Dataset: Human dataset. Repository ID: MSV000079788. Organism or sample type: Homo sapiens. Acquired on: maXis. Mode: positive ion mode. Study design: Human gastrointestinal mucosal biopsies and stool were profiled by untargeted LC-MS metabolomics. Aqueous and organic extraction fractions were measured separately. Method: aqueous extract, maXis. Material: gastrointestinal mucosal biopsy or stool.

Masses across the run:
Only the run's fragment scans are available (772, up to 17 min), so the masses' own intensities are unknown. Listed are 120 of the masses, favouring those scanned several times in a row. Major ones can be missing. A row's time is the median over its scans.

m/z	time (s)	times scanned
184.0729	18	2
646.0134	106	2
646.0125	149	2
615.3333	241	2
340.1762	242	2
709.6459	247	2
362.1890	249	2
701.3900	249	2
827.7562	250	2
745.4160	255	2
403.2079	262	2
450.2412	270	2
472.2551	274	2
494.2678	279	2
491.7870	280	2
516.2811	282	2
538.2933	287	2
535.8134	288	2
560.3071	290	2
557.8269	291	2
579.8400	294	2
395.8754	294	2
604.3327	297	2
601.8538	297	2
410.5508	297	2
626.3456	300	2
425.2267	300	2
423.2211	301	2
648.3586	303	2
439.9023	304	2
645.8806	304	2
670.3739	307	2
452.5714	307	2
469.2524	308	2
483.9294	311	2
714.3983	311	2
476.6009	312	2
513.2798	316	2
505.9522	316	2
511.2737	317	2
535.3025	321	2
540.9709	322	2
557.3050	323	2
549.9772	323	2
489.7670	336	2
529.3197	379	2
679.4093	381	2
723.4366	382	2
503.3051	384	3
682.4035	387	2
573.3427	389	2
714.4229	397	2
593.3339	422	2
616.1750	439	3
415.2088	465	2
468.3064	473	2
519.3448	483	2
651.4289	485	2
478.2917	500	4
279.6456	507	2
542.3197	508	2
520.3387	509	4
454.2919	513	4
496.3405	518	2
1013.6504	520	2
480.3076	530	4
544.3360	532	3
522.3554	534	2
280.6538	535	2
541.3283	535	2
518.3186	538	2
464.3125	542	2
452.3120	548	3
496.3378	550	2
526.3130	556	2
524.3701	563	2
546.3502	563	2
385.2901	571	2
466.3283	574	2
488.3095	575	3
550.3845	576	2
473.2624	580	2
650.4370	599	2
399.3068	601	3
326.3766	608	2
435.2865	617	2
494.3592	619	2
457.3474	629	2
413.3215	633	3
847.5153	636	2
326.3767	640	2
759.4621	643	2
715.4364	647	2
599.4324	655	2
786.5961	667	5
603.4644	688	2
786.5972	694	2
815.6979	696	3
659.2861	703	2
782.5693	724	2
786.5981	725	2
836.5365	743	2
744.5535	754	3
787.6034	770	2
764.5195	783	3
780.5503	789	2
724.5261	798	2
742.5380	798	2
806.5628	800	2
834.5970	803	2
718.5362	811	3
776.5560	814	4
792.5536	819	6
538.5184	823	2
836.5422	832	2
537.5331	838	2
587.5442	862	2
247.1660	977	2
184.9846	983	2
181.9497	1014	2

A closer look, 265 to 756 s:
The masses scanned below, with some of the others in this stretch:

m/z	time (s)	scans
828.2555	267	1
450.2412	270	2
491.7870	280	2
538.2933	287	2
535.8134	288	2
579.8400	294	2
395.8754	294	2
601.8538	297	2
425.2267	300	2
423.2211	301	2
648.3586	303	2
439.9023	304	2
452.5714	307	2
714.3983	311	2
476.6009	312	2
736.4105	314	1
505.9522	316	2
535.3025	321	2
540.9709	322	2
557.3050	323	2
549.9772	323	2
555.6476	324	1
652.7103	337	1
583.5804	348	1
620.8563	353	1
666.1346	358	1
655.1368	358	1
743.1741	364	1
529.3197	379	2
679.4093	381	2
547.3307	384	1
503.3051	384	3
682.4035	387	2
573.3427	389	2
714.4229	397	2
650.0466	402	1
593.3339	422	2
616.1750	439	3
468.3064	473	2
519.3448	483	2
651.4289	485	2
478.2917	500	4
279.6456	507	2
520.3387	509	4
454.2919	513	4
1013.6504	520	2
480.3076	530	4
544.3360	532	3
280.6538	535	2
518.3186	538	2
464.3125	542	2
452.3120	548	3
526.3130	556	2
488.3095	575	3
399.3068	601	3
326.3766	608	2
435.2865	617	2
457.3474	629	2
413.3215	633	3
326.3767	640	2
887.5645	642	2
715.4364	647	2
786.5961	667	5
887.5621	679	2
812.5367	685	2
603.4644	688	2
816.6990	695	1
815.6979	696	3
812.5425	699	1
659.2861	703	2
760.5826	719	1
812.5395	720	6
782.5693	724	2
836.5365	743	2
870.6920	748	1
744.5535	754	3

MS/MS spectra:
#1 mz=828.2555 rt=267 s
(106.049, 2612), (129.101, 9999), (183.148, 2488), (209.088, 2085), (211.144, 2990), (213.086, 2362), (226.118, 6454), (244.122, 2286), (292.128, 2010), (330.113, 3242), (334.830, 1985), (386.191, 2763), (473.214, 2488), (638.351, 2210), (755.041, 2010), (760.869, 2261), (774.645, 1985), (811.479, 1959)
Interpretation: Low-mass fragments fit 106.049 C3H8NO3+.

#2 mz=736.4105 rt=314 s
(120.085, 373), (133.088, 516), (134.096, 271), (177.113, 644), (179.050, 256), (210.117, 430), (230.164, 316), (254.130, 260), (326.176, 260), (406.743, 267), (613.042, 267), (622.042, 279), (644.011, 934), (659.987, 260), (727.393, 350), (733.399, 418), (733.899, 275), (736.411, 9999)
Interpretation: Low-mass fragments fit 134.096 C9H12N+.

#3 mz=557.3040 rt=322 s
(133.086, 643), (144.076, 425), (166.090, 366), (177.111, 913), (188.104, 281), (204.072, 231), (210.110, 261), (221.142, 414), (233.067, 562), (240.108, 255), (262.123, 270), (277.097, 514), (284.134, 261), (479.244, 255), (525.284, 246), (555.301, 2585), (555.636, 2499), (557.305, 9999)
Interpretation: Tentative composition C30H46NaO8+.

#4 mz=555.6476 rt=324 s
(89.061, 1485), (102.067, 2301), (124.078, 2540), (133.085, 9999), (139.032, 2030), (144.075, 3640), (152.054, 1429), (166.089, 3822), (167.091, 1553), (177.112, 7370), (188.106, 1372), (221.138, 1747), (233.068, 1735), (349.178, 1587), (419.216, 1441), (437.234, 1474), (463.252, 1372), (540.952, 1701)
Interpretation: Low-mass fragments fit 144.075 C5H10N3O2+, 89.061 C4H9O2+.

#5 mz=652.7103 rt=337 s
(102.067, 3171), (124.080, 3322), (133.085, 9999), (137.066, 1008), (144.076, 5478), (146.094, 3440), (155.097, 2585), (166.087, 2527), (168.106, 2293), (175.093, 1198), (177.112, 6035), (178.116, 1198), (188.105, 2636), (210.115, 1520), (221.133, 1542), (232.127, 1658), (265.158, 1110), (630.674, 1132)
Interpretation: Low-mass fragments fit 144.076 C5H10N3O2+.

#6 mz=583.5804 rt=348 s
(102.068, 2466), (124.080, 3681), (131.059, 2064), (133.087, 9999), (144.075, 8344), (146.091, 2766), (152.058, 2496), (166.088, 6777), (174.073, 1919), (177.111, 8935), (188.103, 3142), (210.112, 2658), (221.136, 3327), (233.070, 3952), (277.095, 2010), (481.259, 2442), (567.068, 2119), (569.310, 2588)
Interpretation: Low-mass fragments fit 146.091 C5H12N3O2+, 144.075 C5H10N3O2+.

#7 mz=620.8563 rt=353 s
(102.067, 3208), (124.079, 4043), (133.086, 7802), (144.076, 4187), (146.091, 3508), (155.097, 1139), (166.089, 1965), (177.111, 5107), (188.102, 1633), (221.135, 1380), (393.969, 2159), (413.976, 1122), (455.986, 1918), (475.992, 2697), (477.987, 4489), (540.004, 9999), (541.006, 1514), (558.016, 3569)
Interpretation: Likely inorganic or metal-containing ion. A better scan would help confirm this. (p = 0.78)

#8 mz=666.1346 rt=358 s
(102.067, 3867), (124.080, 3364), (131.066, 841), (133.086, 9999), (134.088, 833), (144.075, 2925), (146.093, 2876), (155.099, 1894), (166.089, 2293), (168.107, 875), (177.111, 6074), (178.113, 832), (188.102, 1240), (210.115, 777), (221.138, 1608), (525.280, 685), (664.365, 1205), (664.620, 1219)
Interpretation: Low-mass fragments fit 144.075 C5H10N3O2+.

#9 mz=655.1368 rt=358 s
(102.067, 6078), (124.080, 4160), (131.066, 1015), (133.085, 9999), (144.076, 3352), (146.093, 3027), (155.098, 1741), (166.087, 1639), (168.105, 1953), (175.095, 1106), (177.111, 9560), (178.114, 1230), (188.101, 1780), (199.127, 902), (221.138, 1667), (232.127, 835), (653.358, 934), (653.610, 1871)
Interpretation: Unknown.

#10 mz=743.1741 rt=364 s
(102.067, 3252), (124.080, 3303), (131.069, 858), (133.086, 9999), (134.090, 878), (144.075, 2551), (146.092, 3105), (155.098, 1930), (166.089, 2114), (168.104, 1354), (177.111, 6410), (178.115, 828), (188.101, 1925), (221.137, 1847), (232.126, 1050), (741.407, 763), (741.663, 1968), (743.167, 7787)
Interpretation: Low-mass fragments fit 144.075 C5H10N3O2+.

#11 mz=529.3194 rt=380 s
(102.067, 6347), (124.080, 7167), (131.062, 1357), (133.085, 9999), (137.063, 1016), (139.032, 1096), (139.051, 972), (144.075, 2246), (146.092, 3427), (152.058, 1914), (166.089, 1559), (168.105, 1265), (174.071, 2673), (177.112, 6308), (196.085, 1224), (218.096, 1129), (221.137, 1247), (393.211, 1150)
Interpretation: Tentative composition C24H49O12+. Another ion of the same compound would help confirm this. (p = 0.68).
Assigned peaks: 221.137 = C10H21O5+ | 133.085 = C6H13O3+

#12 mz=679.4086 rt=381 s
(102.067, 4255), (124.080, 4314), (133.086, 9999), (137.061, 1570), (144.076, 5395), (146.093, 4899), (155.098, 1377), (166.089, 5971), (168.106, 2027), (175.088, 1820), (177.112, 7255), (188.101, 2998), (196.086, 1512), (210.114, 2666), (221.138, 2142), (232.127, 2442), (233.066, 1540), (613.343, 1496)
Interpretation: Tentative composition C30H63O16+. A better scan would help confirm this. Some main peaks are unassigned, so the spectrum may be mixed.

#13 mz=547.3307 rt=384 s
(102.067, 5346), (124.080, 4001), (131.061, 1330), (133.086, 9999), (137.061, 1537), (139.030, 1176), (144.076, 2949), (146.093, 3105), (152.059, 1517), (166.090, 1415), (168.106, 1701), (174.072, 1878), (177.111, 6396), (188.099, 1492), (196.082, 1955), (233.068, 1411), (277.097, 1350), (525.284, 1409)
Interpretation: Tentatively dodecaethylene glycol, OCCOCCOCCOCCOCCOCCOCCOCCOCCOCCOCCOCCO (C24H50O13, [M+H]+). Some main peaks are unassigned, so the spectrum may be mixed.

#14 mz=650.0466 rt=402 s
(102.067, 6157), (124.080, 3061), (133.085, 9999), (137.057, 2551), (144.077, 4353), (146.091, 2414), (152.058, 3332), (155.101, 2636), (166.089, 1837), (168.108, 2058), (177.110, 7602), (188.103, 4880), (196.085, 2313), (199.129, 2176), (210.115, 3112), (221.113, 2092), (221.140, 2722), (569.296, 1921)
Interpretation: Low-mass fragments fit 146.091 C5H12N3O2+.

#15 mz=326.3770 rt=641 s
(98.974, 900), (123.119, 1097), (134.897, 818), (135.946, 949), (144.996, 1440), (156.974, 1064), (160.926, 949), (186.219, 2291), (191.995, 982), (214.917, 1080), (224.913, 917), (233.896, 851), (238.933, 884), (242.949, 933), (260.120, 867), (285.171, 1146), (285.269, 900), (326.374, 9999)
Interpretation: Tentative composition C22H48N+.

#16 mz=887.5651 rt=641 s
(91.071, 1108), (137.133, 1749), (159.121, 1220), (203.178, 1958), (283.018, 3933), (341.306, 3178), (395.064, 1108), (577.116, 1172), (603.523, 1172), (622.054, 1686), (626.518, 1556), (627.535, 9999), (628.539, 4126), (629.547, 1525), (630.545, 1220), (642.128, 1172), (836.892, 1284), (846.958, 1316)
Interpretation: C47H84O13P+; most likely C47H83O13P as [M+H]+. No structure assigned. (p = 0.74). Likely class: Glycerophospholipids.
Assigned peaks: 629.547 = C41H73O4+ | 627.535 = C41H71O4+ | 341.306 = C21H41O3+ | 283.018 = C8H12O9P+ | 203.178 = C15H23+ | 137.133 = C10H17+

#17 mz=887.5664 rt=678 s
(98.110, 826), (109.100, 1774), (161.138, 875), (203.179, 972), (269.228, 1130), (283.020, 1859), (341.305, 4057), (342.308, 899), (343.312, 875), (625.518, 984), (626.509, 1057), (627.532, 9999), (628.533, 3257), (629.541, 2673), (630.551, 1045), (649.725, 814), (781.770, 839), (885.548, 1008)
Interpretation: C47H84O13P+; most likely C47H83O13P as [M+H]+. No structure assigned. (p = 0.74). Likely class: Glycerophospholipids.
Assigned peaks: 627.532 = C41H71O4+ | 341.305 = C21H41O3+ | 203.179 = C15H23+ | 109.100 = C8H13+

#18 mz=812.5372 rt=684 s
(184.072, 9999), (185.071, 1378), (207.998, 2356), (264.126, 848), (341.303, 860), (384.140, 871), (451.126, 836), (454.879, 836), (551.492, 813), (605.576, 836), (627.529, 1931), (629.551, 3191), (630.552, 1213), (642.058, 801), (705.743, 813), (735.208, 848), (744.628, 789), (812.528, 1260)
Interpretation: Tentative composition C44H79NO10P+. (p = 0.58).
Assigned peaks: 629.551 = C41H73O4+ | 341.303 = C21H41O3+ | 207.998 = C5H7NO6P+ | 184.072 = C5H15NO4P+

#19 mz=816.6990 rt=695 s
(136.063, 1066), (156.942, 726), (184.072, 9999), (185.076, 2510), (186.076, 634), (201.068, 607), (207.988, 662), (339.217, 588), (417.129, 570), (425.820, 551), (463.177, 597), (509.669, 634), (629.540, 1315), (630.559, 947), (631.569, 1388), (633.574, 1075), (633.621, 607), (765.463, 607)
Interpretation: Tentatively the lipid SM 42:1;O2 (C47H95N2O6P, [M+H]+). What was isolated is the M+1 isotope of that ion. (p = 0.59)

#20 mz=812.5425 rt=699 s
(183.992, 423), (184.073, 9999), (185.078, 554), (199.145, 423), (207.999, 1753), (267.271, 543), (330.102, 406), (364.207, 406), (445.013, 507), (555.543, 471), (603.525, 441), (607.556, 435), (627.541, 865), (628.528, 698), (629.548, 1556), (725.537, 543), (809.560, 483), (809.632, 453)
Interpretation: Likely the lipid PS 38:4 (C44H78NO10P, [M+H]+). (p = 0.83).
Assigned peaks: 629.548 = C41H73O4+ | 628.528 = C40H70NO4+ | 207.999 = C5H7NO6P+ | 184.073 = C5H15NO4P+

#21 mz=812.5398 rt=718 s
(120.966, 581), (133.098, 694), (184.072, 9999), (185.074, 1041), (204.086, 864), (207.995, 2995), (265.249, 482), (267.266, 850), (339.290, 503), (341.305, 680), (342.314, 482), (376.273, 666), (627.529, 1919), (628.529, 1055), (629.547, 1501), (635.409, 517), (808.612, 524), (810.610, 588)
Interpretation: C44H79NO10P+; most likely C44H78NO10P as [M+H]+. No structure assigned. (p = 0.96). Likely class: Glycerophospholipids.
Assigned peaks: 629.547 = C41H73O4+ | 628.529 = C40H70NO4+ | 342.314 = C24H40N+ | 341.305 = C21H41O3+ | 339.290 = C21H39O3+ | 267.266 = C18H35O+ | 204.086 = C8H14NO5+ | 184.072 = C5H15NO4P+

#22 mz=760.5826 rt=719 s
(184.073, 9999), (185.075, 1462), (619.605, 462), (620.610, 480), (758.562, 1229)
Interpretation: Level 3: PC 34:1 | C42H82NO8P | [M+H]+.
Assigned peaks: 619.605 = C41H79O3+ | 184.073 = C5H15NO4P+

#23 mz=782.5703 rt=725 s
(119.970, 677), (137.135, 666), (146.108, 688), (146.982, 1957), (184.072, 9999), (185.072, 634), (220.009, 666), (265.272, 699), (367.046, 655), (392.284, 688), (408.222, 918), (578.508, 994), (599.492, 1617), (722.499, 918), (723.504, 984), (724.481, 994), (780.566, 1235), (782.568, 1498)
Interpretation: Appears at about the same time as scan 22, and the two masses fit one molecule, C42H82NO8P, as [M+H]+ there and [M+Na]+ here. From this scan alone: Likely the lipid PC 36:4 (C44H80NO8P, [M+H]+). (p = 0.74).
Assigned peaks: 782.568 = C44H81NO8P+ precursor | 184.072 = C5H15NO4P+

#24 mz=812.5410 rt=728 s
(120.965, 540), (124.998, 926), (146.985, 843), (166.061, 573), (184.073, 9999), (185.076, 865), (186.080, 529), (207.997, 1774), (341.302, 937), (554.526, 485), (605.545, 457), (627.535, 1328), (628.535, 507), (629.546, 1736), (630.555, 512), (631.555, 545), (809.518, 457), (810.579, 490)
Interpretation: C44H79NO10P+; most likely C44H78NO10P as [M+H]+. No structure assigned. (p = 0.97). Likely class: Glycerophospholipids.
Assigned peaks: 629.546 = C41H73O4+ | 627.535 = C41H71O4+ | 554.526 = C38H68NO+ | 341.302 = C21H41O3+ | 184.073 = C5H15NO4P+ | 166.061 = C5H13NO3P+ | 146.985 = C4H4O4P+

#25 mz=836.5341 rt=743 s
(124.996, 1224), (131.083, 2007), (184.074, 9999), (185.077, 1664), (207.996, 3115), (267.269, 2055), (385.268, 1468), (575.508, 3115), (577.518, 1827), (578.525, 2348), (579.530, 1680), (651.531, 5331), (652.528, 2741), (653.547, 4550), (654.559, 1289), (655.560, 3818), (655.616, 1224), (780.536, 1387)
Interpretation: Tentatively the lipid PS 40:6 (C46H78NO10P, [M+H]+). A better scan would help confirm this. (p = 0.68).
Assigned peaks: 653.547 = C43H73O4+ | 579.530 = C37H71O4+ | 577.518 = C37H69O4+ | 267.269 = C18H35O+

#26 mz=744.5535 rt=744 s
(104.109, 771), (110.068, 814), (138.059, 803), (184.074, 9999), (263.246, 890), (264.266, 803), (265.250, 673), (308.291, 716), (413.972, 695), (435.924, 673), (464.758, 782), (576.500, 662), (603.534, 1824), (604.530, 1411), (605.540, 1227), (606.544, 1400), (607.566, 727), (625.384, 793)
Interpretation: Tentative composition C41H79NO8P+. (p = 0.74). Likely class: Glycerophospholipids.
Assigned peaks: 607.566 = C39H75O4+ | 606.544 = C38H72NO4+ | 604.530 = C38H70NO4+ | 603.534 = C39H71O4+ | 576.500 = C36H66NO4+ | 265.250 = C18H33O+ | 264.266 = C18H34N+

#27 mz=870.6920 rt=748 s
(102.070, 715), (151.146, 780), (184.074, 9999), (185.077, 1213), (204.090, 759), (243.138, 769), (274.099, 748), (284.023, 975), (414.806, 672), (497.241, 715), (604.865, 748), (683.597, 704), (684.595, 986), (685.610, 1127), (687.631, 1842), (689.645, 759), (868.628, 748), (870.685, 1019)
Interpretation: phosphatidylcholine; PC 42:2; C50H96NO8P; [M+H]+.
Assigned peaks: 870.685 = C50H97NO8P+ precursor | 689.645 = C45H85O4+ | 687.631 = C45H83O4+ | 685.610 = C45H81O4+ | 243.138 = C16H19O2+ | 184.074 = C5H15NO4P+

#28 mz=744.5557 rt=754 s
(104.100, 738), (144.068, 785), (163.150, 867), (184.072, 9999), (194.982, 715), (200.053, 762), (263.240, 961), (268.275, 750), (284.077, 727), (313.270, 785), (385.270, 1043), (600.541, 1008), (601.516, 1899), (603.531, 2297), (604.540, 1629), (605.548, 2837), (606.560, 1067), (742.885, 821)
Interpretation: Tentative composition C41H79NO8P+. (p = 0.58).
Assigned peaks: 605.548 = C39H73O4+ | 604.540 = C35H75NO4P+ | 603.531 = C39H71O4+ | 601.516 = C39H69O4+ | 600.541 = C36H75NO3P+ | 184.072 = C5H15NO4P+

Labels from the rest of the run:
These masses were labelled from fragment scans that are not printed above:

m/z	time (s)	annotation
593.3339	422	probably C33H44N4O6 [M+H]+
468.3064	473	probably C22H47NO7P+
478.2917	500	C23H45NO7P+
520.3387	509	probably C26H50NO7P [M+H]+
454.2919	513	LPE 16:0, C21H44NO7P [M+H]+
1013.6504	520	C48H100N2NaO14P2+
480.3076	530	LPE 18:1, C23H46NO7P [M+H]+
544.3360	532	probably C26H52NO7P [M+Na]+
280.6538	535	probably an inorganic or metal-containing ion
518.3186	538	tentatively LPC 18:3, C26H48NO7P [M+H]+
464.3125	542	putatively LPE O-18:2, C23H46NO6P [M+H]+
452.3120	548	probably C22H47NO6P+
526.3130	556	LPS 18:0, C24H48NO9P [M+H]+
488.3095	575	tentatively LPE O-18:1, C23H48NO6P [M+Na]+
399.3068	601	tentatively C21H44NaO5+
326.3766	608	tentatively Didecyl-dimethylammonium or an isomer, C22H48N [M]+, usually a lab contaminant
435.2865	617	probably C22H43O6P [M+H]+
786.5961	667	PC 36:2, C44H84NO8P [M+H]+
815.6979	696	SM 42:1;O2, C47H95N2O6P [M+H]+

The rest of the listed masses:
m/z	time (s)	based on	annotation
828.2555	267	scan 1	unknown
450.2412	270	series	probably a PEG-type polymer or detergent, in a series with steps of C2H4O
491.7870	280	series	probably a PEG-type polymer or detergent, in a series with steps of C2H4O
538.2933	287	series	probably a PEG-type polymer or detergent, in a series with steps of C2H4O
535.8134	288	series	probably a PEG-type polymer or detergent, in a series with steps of C2H4O
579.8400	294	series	probably a PEG-type polymer or detergent, in a series with steps of C2H4O
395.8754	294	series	probably a PEG-type polymer or detergent, in a series with steps of C2H4O
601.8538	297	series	probably a PEG-type polymer or detergent, in a series with steps of C2H4O
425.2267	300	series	probably a PEG-type polymer or detergent, in a series with steps of C2H4O
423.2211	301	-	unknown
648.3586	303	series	probably a PEG-type polymer or detergent, in a series with steps of C2H4O
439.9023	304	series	probably a PEG-type polymer or detergent, in a series with steps of C2H4O
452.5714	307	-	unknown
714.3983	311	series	probably a PEG-type polymer or detergent, in a series with steps of C2H4O
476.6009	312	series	probably a PEG-type polymer or detergent, in a series with steps of C2H4O
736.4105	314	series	probably a PEG-type polymer or detergent, in a series with steps of C2H4O
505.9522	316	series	probably a PEG-type polymer or detergent, in a series with steps of C2H4O
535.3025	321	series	probably a PEG-type polymer or detergent, in a series with steps of C2H4O
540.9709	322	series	probably a PEG-type polymer or detergent, in a series with steps of C2H4O
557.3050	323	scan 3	tentatively C30H46NaO8+, in a PEG-type series, so probably a contaminant
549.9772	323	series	probably a PEG-type polymer or detergent, in a series with steps of C2H4O
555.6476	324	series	probably a PEG-type polymer or detergent, in a series with steps of C2H4O
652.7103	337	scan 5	unknown
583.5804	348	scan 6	unknown
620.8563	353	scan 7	probably an inorganic or metal-containing ion
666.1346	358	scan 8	unknown
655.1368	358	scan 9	unknown
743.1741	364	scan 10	unknown
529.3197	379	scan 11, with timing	probably [M+H-H2O]+ of the molecule that gives 547.3307 (tentatively dodecaethylene glycol), usually a lab contaminant
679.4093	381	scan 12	tentatively C30H63O16+ (the spectrum may be mixed)
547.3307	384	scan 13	tentatively dodecaethylene glycol, C24H50O13 [M+H]+ (the spectrum may be mixed), usually a lab contaminant
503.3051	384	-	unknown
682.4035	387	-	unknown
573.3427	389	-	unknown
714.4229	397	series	probably a PEG-type polymer or detergent, in a series with steps of C2H4O
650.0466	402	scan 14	unknown
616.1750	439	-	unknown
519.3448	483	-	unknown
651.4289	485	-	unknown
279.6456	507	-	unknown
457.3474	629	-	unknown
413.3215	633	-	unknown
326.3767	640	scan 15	tentatively C22H48N+
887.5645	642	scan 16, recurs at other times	probably C47H83O13P [M+H]+ (perhaps background, or a peak's tail)
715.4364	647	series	probably a PEG-type polymer or detergent, in a series with steps of C2H4O
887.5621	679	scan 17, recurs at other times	probably C47H83O13P [M+H]+ (perhaps background, or a peak's tail)
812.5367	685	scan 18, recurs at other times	tentatively C44H79NO10P+ (perhaps background, or a peak's tail)
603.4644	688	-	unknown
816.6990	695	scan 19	perhaps an isotope peak of C47H96N2O6P+
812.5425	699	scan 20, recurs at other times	likely PS 38:4, C44H78NO10P [M+H]+ (perhaps background, or a peak's tail)
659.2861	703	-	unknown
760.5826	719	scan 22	PC 34:1, C42H82NO8P [M+H]+
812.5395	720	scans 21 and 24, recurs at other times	probably C44H78NO10P [M+H]+ (perhaps background, or a peak's tail)
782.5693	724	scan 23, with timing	likely PC 36:4, C44H80NO8P [M+H]+, though it may just be [M+Na]+ of the molecule that gives 760.5826 (PC 34:1)
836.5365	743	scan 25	tentatively PS 40:6, C46H78NO10P [M+H]+
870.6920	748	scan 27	PC 42:2, C50H96NO8P [M+H]+
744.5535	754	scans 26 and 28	tentatively C41H79NO8P+

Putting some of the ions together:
- At 384 s, 2 masses probably come from one molecule, tentatively dodecaethylene glycol (C24H50O13), usually a lab contaminant: 547.3307 [M+H]+ and 529.3197 [M+H-H2O]+.